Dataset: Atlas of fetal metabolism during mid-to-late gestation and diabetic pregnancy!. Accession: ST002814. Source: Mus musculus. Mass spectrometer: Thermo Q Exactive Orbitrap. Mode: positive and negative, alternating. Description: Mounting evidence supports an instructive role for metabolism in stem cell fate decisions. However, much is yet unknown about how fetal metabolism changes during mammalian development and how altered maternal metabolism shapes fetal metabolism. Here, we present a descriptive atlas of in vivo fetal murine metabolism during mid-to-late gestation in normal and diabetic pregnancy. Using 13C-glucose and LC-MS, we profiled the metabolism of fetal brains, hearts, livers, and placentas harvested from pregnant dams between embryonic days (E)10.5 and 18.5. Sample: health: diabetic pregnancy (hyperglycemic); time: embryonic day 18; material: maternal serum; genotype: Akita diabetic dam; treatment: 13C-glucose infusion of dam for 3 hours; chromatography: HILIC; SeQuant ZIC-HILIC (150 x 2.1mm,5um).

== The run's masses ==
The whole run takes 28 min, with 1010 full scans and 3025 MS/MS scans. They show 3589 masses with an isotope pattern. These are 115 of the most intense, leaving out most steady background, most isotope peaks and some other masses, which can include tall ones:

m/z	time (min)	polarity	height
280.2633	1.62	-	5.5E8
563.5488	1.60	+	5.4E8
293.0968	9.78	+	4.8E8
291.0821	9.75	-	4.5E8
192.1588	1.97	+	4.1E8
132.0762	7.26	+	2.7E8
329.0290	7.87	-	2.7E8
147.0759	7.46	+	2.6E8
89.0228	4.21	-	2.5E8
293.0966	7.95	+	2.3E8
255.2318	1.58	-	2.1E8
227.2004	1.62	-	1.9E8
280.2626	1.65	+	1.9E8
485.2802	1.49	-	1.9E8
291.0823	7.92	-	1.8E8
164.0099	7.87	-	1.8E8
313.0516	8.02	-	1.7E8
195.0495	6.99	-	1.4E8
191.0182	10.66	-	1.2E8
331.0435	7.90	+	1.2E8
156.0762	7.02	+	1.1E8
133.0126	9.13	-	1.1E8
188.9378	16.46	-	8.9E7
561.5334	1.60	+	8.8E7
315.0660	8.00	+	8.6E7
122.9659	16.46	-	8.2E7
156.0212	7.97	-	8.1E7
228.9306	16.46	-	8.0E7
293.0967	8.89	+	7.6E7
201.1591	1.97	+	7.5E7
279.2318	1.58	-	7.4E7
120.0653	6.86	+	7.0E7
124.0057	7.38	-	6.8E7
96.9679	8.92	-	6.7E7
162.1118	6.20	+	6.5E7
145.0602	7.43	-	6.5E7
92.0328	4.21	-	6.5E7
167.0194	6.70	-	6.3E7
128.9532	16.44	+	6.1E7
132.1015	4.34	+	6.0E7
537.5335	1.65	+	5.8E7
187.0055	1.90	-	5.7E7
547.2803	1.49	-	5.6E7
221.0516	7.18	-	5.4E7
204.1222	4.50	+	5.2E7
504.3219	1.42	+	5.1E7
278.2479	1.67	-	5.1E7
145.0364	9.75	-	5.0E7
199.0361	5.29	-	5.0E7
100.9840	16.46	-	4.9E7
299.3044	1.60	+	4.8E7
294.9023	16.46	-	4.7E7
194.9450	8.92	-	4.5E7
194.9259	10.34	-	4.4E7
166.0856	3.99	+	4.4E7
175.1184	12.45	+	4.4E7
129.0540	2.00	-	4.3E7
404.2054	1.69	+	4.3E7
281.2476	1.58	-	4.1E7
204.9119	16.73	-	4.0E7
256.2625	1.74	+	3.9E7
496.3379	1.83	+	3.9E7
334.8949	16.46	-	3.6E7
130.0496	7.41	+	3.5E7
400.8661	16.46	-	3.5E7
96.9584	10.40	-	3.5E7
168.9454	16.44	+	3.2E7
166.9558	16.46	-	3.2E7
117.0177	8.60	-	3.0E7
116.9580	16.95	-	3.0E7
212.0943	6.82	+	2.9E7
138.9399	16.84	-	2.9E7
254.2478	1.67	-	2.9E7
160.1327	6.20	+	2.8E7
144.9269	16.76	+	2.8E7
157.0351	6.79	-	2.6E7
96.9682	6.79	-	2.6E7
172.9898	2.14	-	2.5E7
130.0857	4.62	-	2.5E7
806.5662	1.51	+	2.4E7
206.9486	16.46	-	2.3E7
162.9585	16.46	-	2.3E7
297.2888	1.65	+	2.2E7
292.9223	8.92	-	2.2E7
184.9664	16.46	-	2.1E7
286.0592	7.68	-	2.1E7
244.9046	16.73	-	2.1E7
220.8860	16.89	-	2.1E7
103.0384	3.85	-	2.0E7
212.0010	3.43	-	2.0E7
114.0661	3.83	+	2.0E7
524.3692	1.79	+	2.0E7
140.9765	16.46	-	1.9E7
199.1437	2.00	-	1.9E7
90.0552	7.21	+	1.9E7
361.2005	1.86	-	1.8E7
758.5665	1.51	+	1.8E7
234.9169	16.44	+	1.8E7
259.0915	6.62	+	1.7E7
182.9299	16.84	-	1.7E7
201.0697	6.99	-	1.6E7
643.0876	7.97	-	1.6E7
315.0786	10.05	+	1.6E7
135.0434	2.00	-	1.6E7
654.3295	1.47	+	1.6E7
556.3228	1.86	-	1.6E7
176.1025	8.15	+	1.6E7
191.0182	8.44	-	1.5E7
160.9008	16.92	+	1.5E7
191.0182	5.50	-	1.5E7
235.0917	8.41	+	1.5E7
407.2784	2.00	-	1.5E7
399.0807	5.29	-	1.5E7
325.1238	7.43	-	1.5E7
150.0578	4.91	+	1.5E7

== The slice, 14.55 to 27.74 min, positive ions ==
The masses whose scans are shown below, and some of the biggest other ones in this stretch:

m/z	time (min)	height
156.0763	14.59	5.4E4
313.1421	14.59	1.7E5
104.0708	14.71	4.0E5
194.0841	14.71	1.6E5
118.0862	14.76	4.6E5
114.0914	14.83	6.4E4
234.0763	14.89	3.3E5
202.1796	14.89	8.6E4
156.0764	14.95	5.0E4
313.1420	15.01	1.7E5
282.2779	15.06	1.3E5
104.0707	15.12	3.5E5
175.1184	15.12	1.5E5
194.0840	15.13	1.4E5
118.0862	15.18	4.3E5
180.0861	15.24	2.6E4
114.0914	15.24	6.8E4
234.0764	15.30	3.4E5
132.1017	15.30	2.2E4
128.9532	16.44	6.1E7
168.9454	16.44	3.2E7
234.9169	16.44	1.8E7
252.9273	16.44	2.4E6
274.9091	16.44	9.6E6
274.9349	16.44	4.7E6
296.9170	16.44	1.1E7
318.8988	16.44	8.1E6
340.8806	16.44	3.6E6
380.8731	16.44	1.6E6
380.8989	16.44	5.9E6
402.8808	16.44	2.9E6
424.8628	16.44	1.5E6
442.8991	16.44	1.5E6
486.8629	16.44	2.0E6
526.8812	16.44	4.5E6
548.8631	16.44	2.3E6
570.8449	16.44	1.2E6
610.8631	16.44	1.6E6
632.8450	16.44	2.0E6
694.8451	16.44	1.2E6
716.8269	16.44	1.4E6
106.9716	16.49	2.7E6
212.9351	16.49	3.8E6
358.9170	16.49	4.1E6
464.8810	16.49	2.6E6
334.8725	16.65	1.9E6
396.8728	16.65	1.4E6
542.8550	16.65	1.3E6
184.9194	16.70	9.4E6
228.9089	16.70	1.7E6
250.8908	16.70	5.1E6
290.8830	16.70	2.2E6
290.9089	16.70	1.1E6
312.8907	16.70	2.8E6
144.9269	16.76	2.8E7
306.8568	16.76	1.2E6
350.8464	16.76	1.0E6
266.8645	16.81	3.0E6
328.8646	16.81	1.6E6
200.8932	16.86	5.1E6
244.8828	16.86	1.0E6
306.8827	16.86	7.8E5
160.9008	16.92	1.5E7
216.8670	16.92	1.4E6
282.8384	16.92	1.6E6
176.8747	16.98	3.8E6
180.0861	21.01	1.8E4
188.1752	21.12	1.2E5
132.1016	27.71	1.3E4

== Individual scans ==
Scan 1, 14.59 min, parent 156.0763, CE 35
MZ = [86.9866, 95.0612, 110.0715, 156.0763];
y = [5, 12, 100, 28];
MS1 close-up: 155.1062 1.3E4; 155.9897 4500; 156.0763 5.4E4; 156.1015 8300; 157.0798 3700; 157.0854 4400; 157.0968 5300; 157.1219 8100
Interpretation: Likely formula C6H9N3O2 ([M+H]+, ion C6H10N3O2+).
Peak formulas, by exact mass: 95.0612 C5H7N2+ (CH3NO2 lost); 110.0715 C5H8N3+ (CH2O2 lost); 156.0763 C6H10N3O2+ precursor
Possible structures for C6H9N3O2 [M+H]+ (probability): 0.32 histidine, NC(Cc1c[nH]cn1)C(=O)O; 0.08 3-Imidazolyl-alanine, NC(Cc1ncc[nH]1)C(=O)O; 0.04 Cc1ncc(N)n1CC(=O)O (in silico); 0.56 none of these

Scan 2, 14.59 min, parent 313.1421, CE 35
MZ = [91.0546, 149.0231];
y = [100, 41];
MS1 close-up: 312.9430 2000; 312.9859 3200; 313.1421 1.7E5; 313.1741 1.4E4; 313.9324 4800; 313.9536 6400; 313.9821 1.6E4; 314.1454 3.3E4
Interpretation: Likely Benzyl butyl phthalate, CCCCOC(=O)c1ccccc1C(=O)OCc1ccccc1 or a close isomer (C19H20O4, [M+H]+). Class: Benzene and substituted derivatives.
Peak formulas, by exact mass: 91.0546 C7H7+; 149.0231 C8H5O3+

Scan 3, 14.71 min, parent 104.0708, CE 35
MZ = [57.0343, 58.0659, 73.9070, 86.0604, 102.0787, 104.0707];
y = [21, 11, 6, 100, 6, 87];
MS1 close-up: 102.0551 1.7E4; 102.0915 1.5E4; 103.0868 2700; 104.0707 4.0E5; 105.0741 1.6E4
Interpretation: Tentatively 3-aminoisobutanoic acid, CC(CN)C(=O)O (C4H9NO2, [M+H]+).
Peak formulas, by exact mass: 57.0343 C3H5O+ (CH5NO lost); 58.0659 C3H8N+ (CH2O2 lost); 86.0604 C4H8NO+ (H2O lost); 104.0707 C4H10NO2+ precursor
Possible structures for C4H9NO2 [M+H]+ (probability): 0.62 3-aminoisobutanoic acid, CC(CN)C(=O)O; 0.38 none of these

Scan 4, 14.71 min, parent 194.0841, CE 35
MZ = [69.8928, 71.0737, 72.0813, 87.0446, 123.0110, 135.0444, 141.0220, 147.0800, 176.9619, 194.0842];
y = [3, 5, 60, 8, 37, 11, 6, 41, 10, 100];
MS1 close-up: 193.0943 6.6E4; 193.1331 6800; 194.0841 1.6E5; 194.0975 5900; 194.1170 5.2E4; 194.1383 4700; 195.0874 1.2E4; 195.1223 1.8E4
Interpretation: Ion formula probably C7H16NO3S+.
Peak formulas, by exact mass: 72.0813 C4H10N+; 87.0446 C4H7O2+; 123.0110 C3H7O3S+ (C4H9N lost); 194.0842 C7H16NO3S+ precursor

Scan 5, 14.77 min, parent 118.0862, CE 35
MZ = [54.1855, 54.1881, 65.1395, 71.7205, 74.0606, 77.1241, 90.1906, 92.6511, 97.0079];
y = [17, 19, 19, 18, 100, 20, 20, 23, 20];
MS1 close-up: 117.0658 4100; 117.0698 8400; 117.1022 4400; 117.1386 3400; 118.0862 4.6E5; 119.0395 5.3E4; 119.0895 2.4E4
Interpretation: Ion formula probably C5H12NO2+. Some main peaks are unassigned, so the spectrum may be mixed.

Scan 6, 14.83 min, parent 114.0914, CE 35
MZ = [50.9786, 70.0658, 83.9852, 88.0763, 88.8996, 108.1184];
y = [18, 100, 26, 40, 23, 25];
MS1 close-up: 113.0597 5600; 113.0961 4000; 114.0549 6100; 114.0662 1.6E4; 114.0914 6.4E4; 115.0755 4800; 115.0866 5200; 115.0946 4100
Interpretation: Ion formula probably C6H12NO+.
Peak formulas, by exact mass: 70.0658 C4H8N+ (C2H4O lost); 88.0763 C4H10NO+ (C2H2 lost)
Possible structures for C6H11NO [M+H]+ (probability): 0.28 2,4,5-trimethyl-2,5-dihydro-1,3-oxazole, CC1=NC(C)OC1C; 0.72 none of these

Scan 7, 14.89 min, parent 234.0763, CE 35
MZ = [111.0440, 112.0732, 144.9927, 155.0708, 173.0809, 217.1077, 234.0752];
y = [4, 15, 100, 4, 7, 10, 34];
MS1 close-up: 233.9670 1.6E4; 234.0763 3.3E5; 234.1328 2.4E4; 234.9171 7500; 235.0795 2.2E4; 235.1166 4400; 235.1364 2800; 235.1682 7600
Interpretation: Tentatively C[N+](C)(CCO)CCCS(=O)(=O)[O-] (C7H17NO4S, [M+Na]+). Class: Organic sulfonic acids and derivatives.
Peak formulas, by exact mass: 111.0440 C6H7O2+; 112.0732 C4H11NNaO+; 144.9927 C3H6NaO3S+ (C4H11NO lost); 234.0752 C7H17NNaO4S+ precursor
Possible structures for C7H17NO4S [M+Na]+ (probability): 0.59 C[N+](C)(CCO)CCCS(=O)(=O)[O-]; 0.41 none of these

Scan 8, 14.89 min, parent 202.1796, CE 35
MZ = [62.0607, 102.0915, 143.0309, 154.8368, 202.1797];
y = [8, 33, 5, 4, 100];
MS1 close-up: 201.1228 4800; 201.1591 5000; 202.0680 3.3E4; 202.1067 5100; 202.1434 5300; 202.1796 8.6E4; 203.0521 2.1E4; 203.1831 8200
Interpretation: Likely 4-Hydroxy-1-(2-hydroxyethyl)-2,2,6,6-tetramethylpiperidine, CC1(C)CC(O)CC(C)(C)N1CCO (C11H23NO2, [M+H]+).
Peak formulas, by exact mass: 62.0607 C2H8NO+; 102.0915 C5H12NO+; 202.1797 C11H24NO2+ precursor
Possible structures for C11H23NO2 [M+H]+ (probability): 0.77 4-Hydroxy-1-(2-hydroxyethyl)-2,2,6,6-tetramethylpiperidine, CC1(C)CC(O)CC(C)(C)N1CCO; 0.03 1-(methoxymethyl)-2,2,6,6-tetramethylpiperidin-4-ol, COCN1C(C)(C)CC(O)CC1(C)C; 0.20 none of these

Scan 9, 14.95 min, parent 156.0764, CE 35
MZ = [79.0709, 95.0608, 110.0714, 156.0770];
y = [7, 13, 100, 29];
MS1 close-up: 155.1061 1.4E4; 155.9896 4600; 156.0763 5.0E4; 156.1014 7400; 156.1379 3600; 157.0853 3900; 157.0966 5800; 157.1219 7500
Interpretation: Likely formula C6H9N3O2 ([M+H]+, ion C6H10N3O2+).
Peak formulas, by exact mass: 95.0608 C5H7N2+ (CH3NO2 lost); 110.0714 C5H8N3+ (CH2O2 lost); 156.0770 C6H10N3O2+ precursor
Possible structures for C6H9N3O2 [M+H]+ (probability): 0.37 histidine, NC(Cc1c[nH]cn1)C(=O)O; 0.06 3-Imidazolyl-alanine, NC(Cc1ncc[nH]1)C(=O)O; 0.04 Cc1ncc(N)n1CC(=O)O (in silico); 0.53 none of these

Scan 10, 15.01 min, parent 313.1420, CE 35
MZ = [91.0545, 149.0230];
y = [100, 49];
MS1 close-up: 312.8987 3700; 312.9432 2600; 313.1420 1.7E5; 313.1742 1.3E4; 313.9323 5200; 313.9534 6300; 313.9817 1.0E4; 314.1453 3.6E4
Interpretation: Likely Benzyl butyl phthalate, CCCCOC(=O)c1ccccc1C(=O)OCc1ccccc1 or a close isomer (C19H20O4, [M+H]+). Class: Benzene and substituted derivatives.
Peak formulas, by exact mass: 91.0545 C7H7+; 149.0230 C8H5O3+

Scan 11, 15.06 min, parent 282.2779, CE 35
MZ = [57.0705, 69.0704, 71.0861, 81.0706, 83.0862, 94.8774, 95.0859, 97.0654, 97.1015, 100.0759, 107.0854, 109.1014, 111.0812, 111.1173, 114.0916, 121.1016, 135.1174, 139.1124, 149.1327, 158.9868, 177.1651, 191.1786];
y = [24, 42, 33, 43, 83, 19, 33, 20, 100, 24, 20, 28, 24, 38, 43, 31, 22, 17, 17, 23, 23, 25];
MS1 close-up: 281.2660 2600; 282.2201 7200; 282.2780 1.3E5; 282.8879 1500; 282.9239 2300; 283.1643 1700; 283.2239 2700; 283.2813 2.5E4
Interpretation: Likely formula C18H35NO ([M+H]+, ion C18H36NO+). Class: Fatty Acyls.
Peak formulas, by exact mass: 57.0705 C4H9+; 69.0704 C5H9+; 71.0861 C5H11+; 81.0706 C6H9+; 83.0862 C6H11+; 95.0859 C7H11+; 97.0654 C6H9O+; 97.1015 C7H13+; 100.0759 C5H10NO+; 107.0854 C8H11+; 109.1014 C8H13+; 111.0812 C7H11O+; 111.1173 C8H15+; 114.0916 C6H12NO+; 121.1016 C9H13+; 135.1174 C10H15+; 139.1124 C9H15O+; 149.1327 C11H17+

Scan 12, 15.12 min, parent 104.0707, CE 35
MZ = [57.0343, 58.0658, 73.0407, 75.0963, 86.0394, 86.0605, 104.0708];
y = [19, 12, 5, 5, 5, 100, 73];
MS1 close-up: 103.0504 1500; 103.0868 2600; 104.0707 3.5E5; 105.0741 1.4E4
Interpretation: Tentatively 3-aminoisobutanoic acid, CC(CN)C(=O)O (C4H9NO2, [M+H]+).
Peak formulas, by exact mass: 57.0343 C3H5O+ (CH5NO lost); 58.0658 C3H8N+ (CH2O2 lost); 86.0605 C4H8NO+ (H2O lost); 104.0708 C4H10NO2+ precursor
Possible structures for C4H9NO2 [M+H]+ (probability): 0.62 3-aminoisobutanoic acid, CC(CN)C(=O)O; 0.38 none of these

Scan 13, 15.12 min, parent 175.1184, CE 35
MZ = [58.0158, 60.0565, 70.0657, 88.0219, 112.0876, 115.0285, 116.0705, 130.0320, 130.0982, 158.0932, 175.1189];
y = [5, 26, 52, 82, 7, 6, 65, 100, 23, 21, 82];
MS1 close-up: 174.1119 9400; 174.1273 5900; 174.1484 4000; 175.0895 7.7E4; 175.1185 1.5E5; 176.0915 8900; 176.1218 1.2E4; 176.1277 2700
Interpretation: Likely Arginine, NC(N)=NCCCC(N)C(=O)O (C6H14N4O2, [M+H]+). Class: Carboxylic acids and derivatives.
Peak formulas, by exact mass: 70.0657 C4H8N+; 112.0876 C5H10N3+ (CH5NO2 lost); 116.0705 C5H10NO2+ (*CCCC(N)C(=O)O); 130.0982 C5H12N3O+ (CH3NO lost); 158.0932 C6H12N3O2+ (NH3 lost); 175.1189 C6H15N4O2+ precursor
Possible structures for C6H14N4O2 [M+H]+ (probability): 0.89 Arginine, NC(N)=NCCCC(N)C(=O)O; 0.11 none of these

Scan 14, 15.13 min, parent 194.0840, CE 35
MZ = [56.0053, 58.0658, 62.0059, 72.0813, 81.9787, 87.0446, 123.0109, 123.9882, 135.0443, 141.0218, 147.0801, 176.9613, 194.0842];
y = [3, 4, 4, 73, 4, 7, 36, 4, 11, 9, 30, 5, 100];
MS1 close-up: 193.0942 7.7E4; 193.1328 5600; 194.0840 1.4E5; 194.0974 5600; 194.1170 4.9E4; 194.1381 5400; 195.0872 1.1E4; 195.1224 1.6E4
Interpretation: Ion formula probably C7H16NO3S+.
Peak formulas, by exact mass: 58.0658 C3H8N+; 62.0059 CH4NS+; 72.0813 C4H10N+; 87.0446 C4H7O2+; 123.0109 C3H7O3S+ (C4H9N lost); 194.0842 C7H16NO3S+ precursor

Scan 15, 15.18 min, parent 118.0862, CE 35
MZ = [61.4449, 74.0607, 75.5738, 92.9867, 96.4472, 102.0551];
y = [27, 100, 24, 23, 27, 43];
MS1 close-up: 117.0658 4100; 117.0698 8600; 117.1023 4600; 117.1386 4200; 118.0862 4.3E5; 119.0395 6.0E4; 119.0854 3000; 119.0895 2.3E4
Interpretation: Composition C5H12NO2+; not identified further.
Peak formulas, by exact mass: 74.0607 C3H8NO+ (C2H4O lost); 102.0551 C4H8NO2+ (CH4 lost)

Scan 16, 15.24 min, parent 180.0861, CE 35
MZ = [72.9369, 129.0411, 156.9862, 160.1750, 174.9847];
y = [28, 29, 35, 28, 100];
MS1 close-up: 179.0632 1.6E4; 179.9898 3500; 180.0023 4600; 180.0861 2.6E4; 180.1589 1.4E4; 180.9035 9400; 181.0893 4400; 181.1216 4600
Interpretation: Ion formula probably C6H14NO5+. Some main peaks are unassigned, so the spectrum may be mixed. The spectrum may be mixed.

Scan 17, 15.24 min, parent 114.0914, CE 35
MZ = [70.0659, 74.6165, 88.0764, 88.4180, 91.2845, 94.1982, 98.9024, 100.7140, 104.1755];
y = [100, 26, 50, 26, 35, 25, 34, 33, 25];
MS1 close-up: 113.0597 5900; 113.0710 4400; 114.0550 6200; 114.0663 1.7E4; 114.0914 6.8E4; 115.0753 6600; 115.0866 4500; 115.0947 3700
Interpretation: Likely formula C6H11NO ([M+H]+, ion C6H12NO+). Some main peaks are unassigned, so the spectrum may be mixed.

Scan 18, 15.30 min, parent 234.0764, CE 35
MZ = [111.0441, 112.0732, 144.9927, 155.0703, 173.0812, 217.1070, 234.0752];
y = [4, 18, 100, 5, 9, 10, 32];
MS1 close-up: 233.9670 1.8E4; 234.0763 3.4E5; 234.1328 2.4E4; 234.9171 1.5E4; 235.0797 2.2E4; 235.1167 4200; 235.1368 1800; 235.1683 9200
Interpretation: Tentatively C[N+](C)(CCO)CCCS(=O)(=O)[O-] (C7H17NO4S, [M+Na]+). Class: Organic sulfonic acids and derivatives.
Peak formulas, by exact mass: 111.0441 C6H7O2+; 112.0732 C4H11NNaO+; 144.9927 C3H6NaO3S+ (C4H11NO lost); 234.0752 C7H17NNaO4S+ precursor
Possible structures for C7H17NO4S [M+Na]+ (probability): 0.59 C[N+](C)(CCO)CCCS(=O)(=O)[O-]; 0.41 none of these

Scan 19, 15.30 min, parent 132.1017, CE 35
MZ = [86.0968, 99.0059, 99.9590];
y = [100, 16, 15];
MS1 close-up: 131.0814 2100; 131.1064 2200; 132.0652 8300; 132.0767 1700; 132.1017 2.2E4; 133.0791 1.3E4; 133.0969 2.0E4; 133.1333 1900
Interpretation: Likely formula C6H13NO2 ([M+H]+, ion C6H14NO2+). Class: Carboxylic acids and derivatives.
Peak formulas, by exact mass: 86.0968 C5H12N+ (CH2O2 lost)
Possible structures for C6H13NO2 [M+H]+ (probability): 0.27 Isoleucine, CCC(C)C(N)C(=O)O; 0.05 Leucine, CC(C)CC(N)C(=O)O; 0.68 none of these

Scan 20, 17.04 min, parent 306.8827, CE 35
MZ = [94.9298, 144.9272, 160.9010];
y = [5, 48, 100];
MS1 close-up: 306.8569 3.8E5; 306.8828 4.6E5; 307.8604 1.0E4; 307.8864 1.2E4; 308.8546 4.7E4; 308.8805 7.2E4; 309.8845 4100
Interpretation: Likely inorganic or metal-containing ion.

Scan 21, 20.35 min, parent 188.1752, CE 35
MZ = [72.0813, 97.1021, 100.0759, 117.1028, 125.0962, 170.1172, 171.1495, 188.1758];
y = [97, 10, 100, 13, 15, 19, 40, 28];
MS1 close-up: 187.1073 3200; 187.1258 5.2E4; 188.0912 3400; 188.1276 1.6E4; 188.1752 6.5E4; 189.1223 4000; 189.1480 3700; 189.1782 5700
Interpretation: Likely N1-Acetylspermidine, CC(=O)NCCCNCCCCN or a close isomer (C9H21N3O, [M+H]+). Class: Carboximidic acids and derivatives.
Peak formulas, by exact mass: 72.0813 C4H10N+; 97.1021 C7H13+ (C2H9N3O lost); 100.0759 C5H10NO+ (C4H12N2 lost); 117.1028 C5H13N2O+ (C4H9N lost); 171.1495 C9H19N2O+ (NH3 lost); 188.1758 C9H22N3O+ precursor
Possible structures for C9H21N3O [M+H]+ (probability): 0.35 N1-Acetylspermidine, CC(=O)NCCCNCCCCN; 0.65 none of these

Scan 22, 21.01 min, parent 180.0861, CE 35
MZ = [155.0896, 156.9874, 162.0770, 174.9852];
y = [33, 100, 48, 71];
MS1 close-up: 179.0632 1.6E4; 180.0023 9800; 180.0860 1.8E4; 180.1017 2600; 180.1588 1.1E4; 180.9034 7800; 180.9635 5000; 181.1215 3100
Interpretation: Ion formula probably C6H14NO5+. Some main peaks are unassigned, so the spectrum may be mixed. The spectrum may be mixed.

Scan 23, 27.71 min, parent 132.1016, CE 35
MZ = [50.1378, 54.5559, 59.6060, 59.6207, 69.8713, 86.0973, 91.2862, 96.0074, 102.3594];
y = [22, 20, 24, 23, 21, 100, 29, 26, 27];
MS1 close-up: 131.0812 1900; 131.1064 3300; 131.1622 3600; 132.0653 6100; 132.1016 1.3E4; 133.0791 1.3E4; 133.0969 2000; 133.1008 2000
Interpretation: Ion formula probably C6H14NO2+. Another ion of the same compound would help confirm this. Some main peaks are unassigned, so the spectrum may be mixed.

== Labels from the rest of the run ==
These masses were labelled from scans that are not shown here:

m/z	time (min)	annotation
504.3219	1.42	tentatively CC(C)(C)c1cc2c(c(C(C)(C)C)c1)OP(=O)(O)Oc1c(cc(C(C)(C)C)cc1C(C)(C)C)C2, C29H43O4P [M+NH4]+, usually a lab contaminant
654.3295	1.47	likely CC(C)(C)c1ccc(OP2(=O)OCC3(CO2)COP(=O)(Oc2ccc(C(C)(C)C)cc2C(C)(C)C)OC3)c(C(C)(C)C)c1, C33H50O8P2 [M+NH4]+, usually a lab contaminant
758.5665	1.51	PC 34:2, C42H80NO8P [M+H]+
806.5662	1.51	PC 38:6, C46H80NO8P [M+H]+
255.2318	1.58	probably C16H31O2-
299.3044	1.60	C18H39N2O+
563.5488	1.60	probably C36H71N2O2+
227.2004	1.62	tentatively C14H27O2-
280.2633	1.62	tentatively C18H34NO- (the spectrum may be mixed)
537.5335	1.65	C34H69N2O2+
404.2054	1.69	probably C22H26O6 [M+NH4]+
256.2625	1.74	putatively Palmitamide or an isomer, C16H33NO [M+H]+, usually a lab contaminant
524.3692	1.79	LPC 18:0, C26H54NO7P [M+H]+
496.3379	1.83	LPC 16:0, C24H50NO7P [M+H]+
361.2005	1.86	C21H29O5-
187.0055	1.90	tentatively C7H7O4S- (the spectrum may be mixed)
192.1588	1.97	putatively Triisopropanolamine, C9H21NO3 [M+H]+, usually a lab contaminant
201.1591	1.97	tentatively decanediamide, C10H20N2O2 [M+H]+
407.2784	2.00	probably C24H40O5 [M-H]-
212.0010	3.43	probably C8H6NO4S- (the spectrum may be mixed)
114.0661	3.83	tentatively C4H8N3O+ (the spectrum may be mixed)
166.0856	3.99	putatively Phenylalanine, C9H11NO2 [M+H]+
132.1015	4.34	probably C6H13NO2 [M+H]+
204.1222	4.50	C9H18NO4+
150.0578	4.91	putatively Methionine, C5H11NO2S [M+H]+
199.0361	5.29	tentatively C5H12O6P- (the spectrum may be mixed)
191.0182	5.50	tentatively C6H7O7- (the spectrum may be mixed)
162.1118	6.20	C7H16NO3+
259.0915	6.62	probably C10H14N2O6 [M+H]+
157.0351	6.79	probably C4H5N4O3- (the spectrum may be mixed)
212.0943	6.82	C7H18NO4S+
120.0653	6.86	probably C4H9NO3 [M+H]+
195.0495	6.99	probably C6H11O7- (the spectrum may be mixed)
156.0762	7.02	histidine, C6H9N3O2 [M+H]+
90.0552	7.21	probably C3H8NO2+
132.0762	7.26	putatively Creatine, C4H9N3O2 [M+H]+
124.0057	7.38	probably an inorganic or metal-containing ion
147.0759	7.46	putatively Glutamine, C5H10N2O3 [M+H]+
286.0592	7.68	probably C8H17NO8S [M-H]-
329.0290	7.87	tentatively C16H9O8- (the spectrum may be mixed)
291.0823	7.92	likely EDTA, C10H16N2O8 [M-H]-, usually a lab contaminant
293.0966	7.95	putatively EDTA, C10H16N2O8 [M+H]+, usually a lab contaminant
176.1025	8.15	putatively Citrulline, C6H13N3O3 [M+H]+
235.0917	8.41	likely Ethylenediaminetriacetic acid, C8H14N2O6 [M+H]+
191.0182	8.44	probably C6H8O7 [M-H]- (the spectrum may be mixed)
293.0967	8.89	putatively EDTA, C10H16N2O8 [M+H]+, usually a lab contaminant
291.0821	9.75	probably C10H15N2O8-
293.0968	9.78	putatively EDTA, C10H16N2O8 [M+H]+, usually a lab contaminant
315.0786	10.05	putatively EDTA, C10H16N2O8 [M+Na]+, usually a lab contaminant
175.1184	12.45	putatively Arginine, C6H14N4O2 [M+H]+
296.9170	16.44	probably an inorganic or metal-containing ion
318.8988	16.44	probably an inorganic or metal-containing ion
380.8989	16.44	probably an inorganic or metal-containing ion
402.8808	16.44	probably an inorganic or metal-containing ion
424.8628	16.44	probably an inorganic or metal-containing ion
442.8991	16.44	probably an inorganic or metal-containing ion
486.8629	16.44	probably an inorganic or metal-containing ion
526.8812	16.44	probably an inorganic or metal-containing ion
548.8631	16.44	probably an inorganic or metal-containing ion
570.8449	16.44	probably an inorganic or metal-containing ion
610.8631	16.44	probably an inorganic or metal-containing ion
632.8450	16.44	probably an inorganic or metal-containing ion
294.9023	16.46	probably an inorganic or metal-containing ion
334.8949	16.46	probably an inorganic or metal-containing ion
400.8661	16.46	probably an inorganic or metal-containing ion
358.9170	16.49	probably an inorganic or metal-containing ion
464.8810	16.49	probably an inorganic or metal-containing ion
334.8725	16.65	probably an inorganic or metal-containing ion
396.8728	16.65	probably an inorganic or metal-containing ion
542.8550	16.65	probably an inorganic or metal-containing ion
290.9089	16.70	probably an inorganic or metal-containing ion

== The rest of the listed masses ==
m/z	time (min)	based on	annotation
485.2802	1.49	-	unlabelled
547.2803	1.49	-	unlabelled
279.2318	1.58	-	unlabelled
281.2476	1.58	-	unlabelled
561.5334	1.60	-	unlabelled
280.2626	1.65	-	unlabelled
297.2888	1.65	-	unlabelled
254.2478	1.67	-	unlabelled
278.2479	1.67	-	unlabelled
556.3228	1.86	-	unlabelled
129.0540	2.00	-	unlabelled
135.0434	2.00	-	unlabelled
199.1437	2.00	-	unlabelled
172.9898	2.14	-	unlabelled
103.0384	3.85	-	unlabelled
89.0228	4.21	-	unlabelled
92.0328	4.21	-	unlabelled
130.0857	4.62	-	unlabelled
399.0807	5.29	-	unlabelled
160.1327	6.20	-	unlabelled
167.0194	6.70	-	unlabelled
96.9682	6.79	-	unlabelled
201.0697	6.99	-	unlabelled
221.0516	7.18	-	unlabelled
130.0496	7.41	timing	probably [M+H-NH3]+ of the molecule that gives 147.0759 (putatively Glutamine)
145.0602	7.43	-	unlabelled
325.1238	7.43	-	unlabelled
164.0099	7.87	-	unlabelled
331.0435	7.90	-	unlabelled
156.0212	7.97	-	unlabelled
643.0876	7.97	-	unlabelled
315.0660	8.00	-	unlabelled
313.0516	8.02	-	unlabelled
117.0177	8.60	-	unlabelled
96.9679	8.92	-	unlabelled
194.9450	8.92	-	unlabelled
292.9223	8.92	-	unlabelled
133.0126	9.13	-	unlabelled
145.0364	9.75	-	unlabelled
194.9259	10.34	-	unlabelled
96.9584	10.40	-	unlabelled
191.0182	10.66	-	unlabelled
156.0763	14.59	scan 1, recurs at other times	probably C6H9N3O2 [M+H]+ (perhaps background, or a peak's tail)
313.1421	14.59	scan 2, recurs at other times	likely Benzyl butyl phthalate or an isomer, C19H20O4 [M+H]+, usually a lab contaminant (perhaps background, or a peak's tail)
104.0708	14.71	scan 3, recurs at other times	tentatively 3-aminoisobutanoic acid, C4H9NO2 [M+H]+ (perhaps background, or a peak's tail)
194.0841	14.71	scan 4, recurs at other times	tentatively C7H16NO3S+ (perhaps background, or a peak's tail)
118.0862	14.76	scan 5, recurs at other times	tentatively C5H12NO2+ (the spectrum may be mixed) (perhaps background, or a peak's tail)
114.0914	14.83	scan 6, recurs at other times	tentatively C6H12NO+ (perhaps background, or a peak's tail)
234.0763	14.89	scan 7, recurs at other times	tentatively C[N+](C)(CCO)CCCS(=O)(=O)[O-], C7H17NO4S [M+Na]+, usually a lab contaminant (perhaps background, or a peak's tail)
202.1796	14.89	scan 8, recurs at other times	likely 4-Hydroxy-1-(2-hydroxyethyl)-2,2,6,6-tetramethylpiperidine, C11H23NO2 [M+H]+, usually a lab contaminant (perhaps background, or a peak's tail)
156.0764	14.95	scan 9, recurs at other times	probably C6H9N3O2 [M+H]+ (perhaps background, or a peak's tail)
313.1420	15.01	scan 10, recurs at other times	likely Benzyl butyl phthalate or an isomer, C19H20O4 [M+H]+, usually a lab contaminant (perhaps background, or a peak's tail)
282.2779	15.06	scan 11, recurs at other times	probably C18H35NO [M+H]+ (perhaps background, or a peak's tail)
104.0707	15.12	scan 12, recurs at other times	tentatively 3-aminoisobutanoic acid, C4H9NO2 [M+H]+ (perhaps background, or a peak's tail)
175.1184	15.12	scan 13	likely Arginine, C6H14N4O2 [M+H]+
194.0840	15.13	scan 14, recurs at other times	tentatively C7H16NO3S+ (perhaps background, or a peak's tail)
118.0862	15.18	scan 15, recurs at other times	C5H12NO2+ (perhaps background, or a peak's tail)
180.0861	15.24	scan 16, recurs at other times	tentatively C6H14NO5+ (the spectrum may be mixed) (perhaps background, or a peak's tail)
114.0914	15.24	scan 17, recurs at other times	probably C6H11NO [M+H]+ (the spectrum may be mixed) (perhaps background, or a peak's tail)
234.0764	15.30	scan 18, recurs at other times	tentatively C[N+](C)(CCO)CCCS(=O)(=O)[O-], C7H17NO4S [M+Na]+, usually a lab contaminant (perhaps background, or a peak's tail)
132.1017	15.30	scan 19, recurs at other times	probably C6H13NO2 [M+H]+ (perhaps background, or a peak's tail)
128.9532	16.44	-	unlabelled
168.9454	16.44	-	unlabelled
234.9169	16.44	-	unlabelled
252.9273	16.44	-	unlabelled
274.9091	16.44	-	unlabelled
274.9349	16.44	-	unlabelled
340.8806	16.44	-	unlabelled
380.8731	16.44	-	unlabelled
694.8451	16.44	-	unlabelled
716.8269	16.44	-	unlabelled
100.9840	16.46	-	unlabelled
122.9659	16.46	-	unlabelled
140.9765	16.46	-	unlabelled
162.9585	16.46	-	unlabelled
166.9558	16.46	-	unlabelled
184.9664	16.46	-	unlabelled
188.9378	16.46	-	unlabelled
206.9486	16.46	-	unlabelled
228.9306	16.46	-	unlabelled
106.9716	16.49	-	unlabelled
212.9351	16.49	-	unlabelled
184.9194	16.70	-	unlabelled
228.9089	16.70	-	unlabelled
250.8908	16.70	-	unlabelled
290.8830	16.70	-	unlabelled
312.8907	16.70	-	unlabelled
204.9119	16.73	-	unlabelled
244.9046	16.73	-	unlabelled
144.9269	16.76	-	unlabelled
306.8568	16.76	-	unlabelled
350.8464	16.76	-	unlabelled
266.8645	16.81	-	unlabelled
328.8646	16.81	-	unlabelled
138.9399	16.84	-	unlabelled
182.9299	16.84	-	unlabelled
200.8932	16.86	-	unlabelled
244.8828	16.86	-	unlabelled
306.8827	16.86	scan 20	probably an inorganic or metal-containing ion
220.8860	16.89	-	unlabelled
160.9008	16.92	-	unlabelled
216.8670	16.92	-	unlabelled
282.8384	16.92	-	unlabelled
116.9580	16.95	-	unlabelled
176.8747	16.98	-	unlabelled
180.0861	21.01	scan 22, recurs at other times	tentatively C6H14NO5+ (the spectrum may be mixed) (perhaps background, or a peak's tail)
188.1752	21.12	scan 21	likely N1-Acetylspermidine or an isomer, C9H21N3O [M+H]+
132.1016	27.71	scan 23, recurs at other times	tentatively C6H14NO2+ (the spectrum may be mixed) (perhaps background, or a peak's tail)

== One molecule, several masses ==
- At 7.46 min, 2 masses probably come from one molecule, putatively Glutamine (C5H10N2O3): 147.0759 [M+H]+ and 130.0496 [M+H-NH3]+.